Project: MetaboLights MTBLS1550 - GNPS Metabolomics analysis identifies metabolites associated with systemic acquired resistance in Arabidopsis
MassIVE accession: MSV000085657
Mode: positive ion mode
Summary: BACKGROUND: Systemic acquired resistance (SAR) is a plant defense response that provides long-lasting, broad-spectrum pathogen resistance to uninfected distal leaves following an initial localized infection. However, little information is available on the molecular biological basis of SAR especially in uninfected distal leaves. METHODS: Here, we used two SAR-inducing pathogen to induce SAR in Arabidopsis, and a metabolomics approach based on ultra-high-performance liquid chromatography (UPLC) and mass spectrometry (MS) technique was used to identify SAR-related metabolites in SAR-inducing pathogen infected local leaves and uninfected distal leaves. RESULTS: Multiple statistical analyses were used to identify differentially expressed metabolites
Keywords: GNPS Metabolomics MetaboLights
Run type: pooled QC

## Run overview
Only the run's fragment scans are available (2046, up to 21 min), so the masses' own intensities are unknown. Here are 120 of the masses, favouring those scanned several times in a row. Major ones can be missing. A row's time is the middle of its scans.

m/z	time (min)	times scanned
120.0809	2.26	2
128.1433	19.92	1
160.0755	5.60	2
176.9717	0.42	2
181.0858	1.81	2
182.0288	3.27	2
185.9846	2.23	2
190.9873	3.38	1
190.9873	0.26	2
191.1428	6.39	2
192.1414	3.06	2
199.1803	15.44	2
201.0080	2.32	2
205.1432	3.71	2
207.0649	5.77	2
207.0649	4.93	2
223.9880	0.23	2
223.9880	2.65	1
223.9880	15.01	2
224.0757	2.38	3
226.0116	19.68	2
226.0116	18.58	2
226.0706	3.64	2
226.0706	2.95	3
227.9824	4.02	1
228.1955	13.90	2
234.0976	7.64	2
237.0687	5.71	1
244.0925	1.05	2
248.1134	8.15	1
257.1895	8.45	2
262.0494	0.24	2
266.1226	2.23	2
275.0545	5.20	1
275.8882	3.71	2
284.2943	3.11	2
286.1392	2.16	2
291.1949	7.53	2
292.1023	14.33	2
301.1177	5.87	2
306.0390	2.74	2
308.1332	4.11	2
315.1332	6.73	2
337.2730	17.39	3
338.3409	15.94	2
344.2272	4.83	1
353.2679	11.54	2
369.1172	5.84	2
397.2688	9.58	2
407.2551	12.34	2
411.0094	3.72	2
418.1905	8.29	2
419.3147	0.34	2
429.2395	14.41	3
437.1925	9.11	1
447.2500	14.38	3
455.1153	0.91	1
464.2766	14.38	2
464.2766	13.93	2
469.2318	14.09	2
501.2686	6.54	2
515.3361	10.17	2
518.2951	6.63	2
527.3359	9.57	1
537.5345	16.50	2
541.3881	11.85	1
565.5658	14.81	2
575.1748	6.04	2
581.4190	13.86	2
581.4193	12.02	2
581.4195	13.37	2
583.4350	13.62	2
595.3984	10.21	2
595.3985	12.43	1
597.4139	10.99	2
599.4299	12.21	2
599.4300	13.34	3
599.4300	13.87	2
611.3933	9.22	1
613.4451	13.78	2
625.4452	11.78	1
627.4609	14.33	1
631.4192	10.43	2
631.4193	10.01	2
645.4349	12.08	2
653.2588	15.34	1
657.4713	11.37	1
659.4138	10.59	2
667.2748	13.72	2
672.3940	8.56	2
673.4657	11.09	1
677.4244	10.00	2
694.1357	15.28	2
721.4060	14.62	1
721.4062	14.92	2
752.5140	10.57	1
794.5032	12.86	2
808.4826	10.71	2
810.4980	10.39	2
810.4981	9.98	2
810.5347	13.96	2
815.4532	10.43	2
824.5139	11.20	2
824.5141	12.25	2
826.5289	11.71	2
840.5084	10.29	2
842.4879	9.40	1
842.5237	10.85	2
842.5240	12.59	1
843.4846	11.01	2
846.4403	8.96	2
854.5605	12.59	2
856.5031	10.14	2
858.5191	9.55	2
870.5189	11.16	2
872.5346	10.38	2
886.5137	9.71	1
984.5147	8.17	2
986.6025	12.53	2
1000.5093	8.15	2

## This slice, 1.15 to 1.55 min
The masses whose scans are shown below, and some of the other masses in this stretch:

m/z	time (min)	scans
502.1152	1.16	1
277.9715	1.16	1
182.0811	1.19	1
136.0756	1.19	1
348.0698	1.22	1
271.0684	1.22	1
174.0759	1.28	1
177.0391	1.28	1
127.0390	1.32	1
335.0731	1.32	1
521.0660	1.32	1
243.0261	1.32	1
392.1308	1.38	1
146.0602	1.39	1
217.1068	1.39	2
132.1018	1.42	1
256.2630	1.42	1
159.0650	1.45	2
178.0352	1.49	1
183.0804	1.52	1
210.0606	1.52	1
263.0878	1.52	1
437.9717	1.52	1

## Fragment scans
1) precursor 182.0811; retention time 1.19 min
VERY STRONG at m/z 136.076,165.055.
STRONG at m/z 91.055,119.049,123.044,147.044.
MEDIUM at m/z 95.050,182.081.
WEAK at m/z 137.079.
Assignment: Putatively Tyrosine (C9H11NO3, [M+H]+): NC(Cc1ccc(O)cc1)C(=O)O. (Organic acids and derivatives / Carboxylic acids and derivatives).
Peak formulas, by exact mass:
182.081: precursor
165.055: C9H9O3+ loss of NH3
147.044: C9H7O2+ loss of H2O + NH3
136.076: C8H10NO+ loss of CH2O2
123.044: C7H7O2+ loss of C2H5NO
119.049: C8H7O+ loss of CH5NO2
95.050: C6H7O+ loss of C3H5NO2
91.055: C7H7+ loss of C2H5NO3

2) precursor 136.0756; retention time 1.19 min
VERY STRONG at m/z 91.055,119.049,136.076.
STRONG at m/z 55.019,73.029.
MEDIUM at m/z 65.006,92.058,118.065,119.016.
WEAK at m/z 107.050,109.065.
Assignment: Composition C8H10NO+; not identified further. May be an in-source fragment. Confidence 1.00.
Peak formulas, by exact mass:
136.076: precursor
119.049: C8H7O+ loss of NH3
118.065: C8H8N+ loss of H2O
91.055: C7H7+ loss of CH3NO
55.019: C3H3O+ loss of C5H7N

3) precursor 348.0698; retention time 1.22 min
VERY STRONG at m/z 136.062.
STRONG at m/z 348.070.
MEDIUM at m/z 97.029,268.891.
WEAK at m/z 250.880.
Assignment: [M+H]+ of C10H14N5O7P; best candidate, uncertain: adenosine 5'-monophosphate, Nc1ncnc2c1ncn2C1OC(COP(=O)(O)O)C(O)C1O. Confidence 0.62. Class: Purine nucleotides.
Possible structures for C10H14N5O7P [M+H]+ (probability):
adenosine 5'-monophosphate, Nc1ncnc2c1ncn2C1OC(COP(=O)(O)O)C(O)C1O, p=62%
7-(5-O-phosphono-ribofuranosyl)-7H-purin-2-amine, N=c1nc2ncn(C3OC(COP(=O)(O)O)C(O)C3O)c2c[nH]1, p=5%
Alpha-adenosine monophosphate, Nc1ncnc2ncn(C3OC(COP(=O)(O)O)C(O)C3O)c12, p=4%
2'-Adenylic acid, Nc1ncnc2c1ncn2C1OC(CO)C(O)C1OP(=O)(O)O, p=3%
something else, p=26%
Peak formulas, by exact mass:
348.070: precursor
136.062: C5H6N5+
97.029: C5H5O2+

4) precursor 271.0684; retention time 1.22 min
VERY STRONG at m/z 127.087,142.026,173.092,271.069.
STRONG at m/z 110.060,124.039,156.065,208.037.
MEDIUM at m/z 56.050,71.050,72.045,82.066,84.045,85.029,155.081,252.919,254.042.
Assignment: C7H16N2O7P+; most likely C7H15N2O7P as [M+H]+. No structure assigned. Confidence 0.97. Class: Carboxylic acids and derivatives.
Possible structures for C7H15N2O7P [M+H]+ (probability):
NC(CCC(=O)NCCOP(=O)(O)O)C(=O)O (in silico), p=18%
NC(=O)CCC(NCCOP(=O)(O)O)C(=O)O (in silico), p=4%
something else, p=78%
Peak formulas, by exact mass:
271.069: precursor
254.042: C7H13NO7P+ loss of NH3
208.037: C6H11NO5P+ loss of CH5NO2
173.092: C7H13N2O3+ loss of H3PO4
142.026: C2H9NO4P+
127.087: C6H11N2O+
124.039: C6H6NO2+
110.060: C6H8NO+
85.029: C4H5O2+
84.045: C4H6NO+
82.066: C5H8N+
72.045: C3H6NO+
71.050: C4H7O+
56.050: C3H6N+

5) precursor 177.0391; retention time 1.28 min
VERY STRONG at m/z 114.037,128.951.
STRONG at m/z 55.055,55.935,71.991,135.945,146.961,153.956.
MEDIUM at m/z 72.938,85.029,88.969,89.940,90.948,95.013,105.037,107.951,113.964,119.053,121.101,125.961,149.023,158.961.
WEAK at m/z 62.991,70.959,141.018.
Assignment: Best ion formula, uncertain: C6H9O6+. Some main peaks are unassigned, so the spectrum may be mixed.

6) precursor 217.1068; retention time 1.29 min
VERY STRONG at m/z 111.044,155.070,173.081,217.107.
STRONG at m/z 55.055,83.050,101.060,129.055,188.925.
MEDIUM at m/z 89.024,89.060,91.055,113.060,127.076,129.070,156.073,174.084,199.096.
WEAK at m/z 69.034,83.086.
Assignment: Composition C10H17O5+; not identified further. Confidence 0.99.
Peak formulas, by exact mass:
217.107: precursor
199.096: C10H15O4+ loss of H2O
173.081: C8H13O4+ loss of C2H4O
155.070: C8H11O3+ loss of C2H6O2
129.055: C6H9O3+ loss of C4H8O2
127.076: C7H11O2+ loss of C3H6O3
113.060: C6H9O2+
111.044: C6H7O2+
101.060: C5H9O2+
91.055: C7H7+
89.060: C4H9O2+
89.024: C3H5O3+
83.086: C6H11+
83.050: C5H7O+
69.034: C4H5O+
55.055: C4H7+

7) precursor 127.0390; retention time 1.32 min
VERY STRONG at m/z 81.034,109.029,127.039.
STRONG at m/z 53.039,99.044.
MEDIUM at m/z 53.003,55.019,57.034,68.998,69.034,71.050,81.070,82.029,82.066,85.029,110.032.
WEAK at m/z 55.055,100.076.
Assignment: Composition C6H7O3+; not identified further. May be an in-source fragment. Confidence 1.00.
Peak formulas, by exact mass:
127.039: precursor
109.029: C6H5O2+ loss of H2O
99.044: C5H7O2+ loss of CO
85.029: C4H5O2+ loss of C2H2O
81.034: C5H5O+ loss of CH2O2
71.050: C4H7O+ loss of C2O2
69.034: C4H5O+ loss of C2H2O2
68.998: C3HO2+ loss of C3H6O
57.034: C3H5O+ loss of C3H2O2
55.019: C3H3O+ loss of C3H4O2
53.039: C4H5+ loss of C2H2O3
53.003: C3HO+ loss of C3H6O2

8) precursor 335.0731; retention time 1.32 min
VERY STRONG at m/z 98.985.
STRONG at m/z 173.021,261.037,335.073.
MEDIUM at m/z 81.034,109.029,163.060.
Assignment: C9H20O11P+; most likely C9H19O11P as [M+H]+. No structure assigned. Confidence 1.00. Class: Glycerophospholipids.
Possible structures for C9H19O11P [M+H]+ (probability):
Glycerylphosphoinositol, O=P(O)(OCC(O)CO)OC1C(O)C(O)C(O)C(O)C1O, p=39%
O=P(O)(OCC(O)CO)OC1OC(CO)C(O)C(O)C1O, p=4%
O=P(O)(OC(CO)CO)OC1C(O)C(O)C(O)C(O)C1O (in silico), p=3%
something else, p=54%
Peak formulas, by exact mass:
335.073: precursor
261.037: C6H14O9P+ loss of C3H6O2
173.021: C3H10O6P+
163.060: C6H11O5+
109.029: C6H5O2+
98.985: H4O4P+
81.034: C5H5O+

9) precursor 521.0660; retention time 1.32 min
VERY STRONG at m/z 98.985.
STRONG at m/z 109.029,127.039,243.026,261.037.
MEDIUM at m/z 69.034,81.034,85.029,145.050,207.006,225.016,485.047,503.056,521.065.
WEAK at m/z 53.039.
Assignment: Composition C12H27O18P2+; not identified further. Confidence 0.99. Class: Organooxygen compounds.
Peak formulas, by exact mass:
521.065: precursor
503.056: C12H25O17P2+ loss of H2O
485.047: C12H23O16P2+ loss of 2 H2O
261.037: C6H14O9P+
243.026: C6H12O8P+
225.016: C6H10O7P+
207.006: C6H8O6P+
145.050: C6H9O4+
127.039: C6H7O3+
109.029: C6H5O2+
98.985: H4O4P+
85.029: C4H5O2+
81.034: C5H5O+
69.034: C4H5O+

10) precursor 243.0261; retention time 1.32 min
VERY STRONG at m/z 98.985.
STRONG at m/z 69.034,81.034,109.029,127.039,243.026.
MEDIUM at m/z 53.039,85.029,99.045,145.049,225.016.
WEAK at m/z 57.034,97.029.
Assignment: Composition C6H12O8P+; not identified further. Confidence 1.00. Class: Organooxygen compounds.
Peak formulas, by exact mass:
243.026: precursor
225.016: C6H10O7P+ loss of H2O
145.049: C6H9O4+ loss of H3PO4
127.039: C6H7O3+
109.029: C6H5O2+
99.045: C5H7O2+
98.985: H4O4P+
85.029: C4H5O2+
81.034: C5H5O+
69.034: C4H5O+
53.039: C4H5+

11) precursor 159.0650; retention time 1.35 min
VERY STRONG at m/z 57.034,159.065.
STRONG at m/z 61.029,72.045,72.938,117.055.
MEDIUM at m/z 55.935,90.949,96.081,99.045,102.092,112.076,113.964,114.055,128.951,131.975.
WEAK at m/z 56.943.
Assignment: Composition C7H11O4+; not identified further. Confidence 1.00.
Peak formulas, by exact mass:
159.065: precursor
117.055: C5H9O3+ loss of C2H2O
99.045: C5H7O2+ loss of C2H4O2
61.029: C2H5O2+ loss of C5H6O2
57.034: C3H5O+

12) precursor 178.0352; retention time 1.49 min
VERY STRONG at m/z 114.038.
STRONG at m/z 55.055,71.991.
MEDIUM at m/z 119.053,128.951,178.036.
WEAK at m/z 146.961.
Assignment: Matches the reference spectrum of sulforaphane. Formula C6H11NOS2, ion [M+H]+, structure C[S+]([O-])CCCCN=C=S. Class: Organosulfur compounds / Sulfoxides.
Peak formulas, by exact mass:
178.036: precursor
119.053: C5H11OS+ (piece *CCCC[S+](C)[O-])
114.038: C5H8NS+ (piece *CCCCN=C=S)
71.991: C2H2NS+
55.055: C4H7+

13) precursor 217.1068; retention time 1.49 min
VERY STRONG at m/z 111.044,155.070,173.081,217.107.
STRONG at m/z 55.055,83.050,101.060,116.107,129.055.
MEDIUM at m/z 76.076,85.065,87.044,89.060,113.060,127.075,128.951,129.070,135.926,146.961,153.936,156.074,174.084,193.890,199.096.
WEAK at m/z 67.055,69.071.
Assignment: Composition C10H17O5+; not identified further. Confidence 0.99.
Peak formulas, by exact mass:
217.107: precursor
199.096: C10H15O4+ loss of H2O
173.081: C8H13O4+ loss of C2H4O
155.070: C8H11O3+ loss of C2H6O2
129.055: C6H9O3+ loss of C4H8O2
127.075: C7H11O2+ loss of C3H6O3
113.060: C6H9O2+
111.044: C6H7O2+
101.060: C5H9O2+
89.060: C4H9O2+
87.044: C4H7O2+
85.065: C5H9O+
83.050: C5H7O+
69.071: C5H9+
67.055: C5H7+
55.055: C4H7+

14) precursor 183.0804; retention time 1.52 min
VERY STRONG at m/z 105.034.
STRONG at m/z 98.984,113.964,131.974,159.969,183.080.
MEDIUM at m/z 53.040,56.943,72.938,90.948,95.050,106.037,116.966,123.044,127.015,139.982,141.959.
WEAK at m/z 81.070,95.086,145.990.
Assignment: Best ion formula, uncertain: C13H11O+. The call may need more than this one scan.

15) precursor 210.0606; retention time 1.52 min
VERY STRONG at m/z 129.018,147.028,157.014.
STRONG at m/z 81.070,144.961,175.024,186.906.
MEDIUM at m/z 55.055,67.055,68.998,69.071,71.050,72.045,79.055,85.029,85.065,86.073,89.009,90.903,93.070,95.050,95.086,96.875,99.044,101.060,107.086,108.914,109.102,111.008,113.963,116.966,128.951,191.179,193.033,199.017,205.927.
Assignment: Composition C6H12NO7+; not identified further. Confidence 1.00.
Peak formulas, by exact mass:
175.024: C6H7O6+ loss of H2O + NH3
157.014: C6H5O5+ loss of 2 H2O + NH3
147.028: C5H7O5+ loss of CH5NO2
129.018: C5H5O4+
111.008: C5H3O3+
101.060: C5H9O2+
99.044: C5H7O2+
85.065: C5H9O+
85.029: C4H5O2+
72.045: C3H6NO+
71.050: C4H7O+
69.071: C5H9+
68.998: C3HO2+
67.055: C5H7+
55.055: C4H7+

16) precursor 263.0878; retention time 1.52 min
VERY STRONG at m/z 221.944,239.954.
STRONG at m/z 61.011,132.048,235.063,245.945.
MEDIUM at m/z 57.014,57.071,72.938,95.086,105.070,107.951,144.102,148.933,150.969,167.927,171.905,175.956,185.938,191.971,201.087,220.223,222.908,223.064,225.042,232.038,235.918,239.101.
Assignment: By mass alone: 105.070 C8H9+, 95.086 C7H11+.

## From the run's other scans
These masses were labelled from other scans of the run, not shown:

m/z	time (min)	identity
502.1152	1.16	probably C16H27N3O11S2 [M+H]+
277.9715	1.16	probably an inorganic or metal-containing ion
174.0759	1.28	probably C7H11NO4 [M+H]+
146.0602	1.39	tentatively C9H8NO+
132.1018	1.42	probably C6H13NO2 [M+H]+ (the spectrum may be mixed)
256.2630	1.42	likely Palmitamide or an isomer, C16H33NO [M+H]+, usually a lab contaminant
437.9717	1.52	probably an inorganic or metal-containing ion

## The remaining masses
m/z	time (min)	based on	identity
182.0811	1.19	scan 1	putatively Tyrosine, C9H11NO3 [M+H]+
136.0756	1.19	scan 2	C8H10NO+
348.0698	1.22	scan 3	tentatively adenosine 5'-monophosphate, C10H14N5O7P [M+H]+
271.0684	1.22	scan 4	probably C7H15N2O7P [M+H]+
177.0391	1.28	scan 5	tentatively C6H9O6+ (the spectrum may be mixed)
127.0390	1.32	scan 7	C6H7O3+
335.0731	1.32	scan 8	probably C9H19O11P [M+H]+
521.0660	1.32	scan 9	C12H27O18P2+
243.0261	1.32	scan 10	C6H12O8P+
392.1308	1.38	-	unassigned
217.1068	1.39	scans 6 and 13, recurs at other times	C10H17O5+ (perhaps background, or a peak's tail)
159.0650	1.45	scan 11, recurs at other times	C7H11O4+ (perhaps background, or a peak's tail)
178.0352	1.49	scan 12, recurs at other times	putatively sulforaphane, C6H11NOS2 [M+H]+ (perhaps background, or a peak's tail)
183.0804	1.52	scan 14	tentatively C13H11O+
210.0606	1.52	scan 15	C6H12NO7+
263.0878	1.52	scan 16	unassigned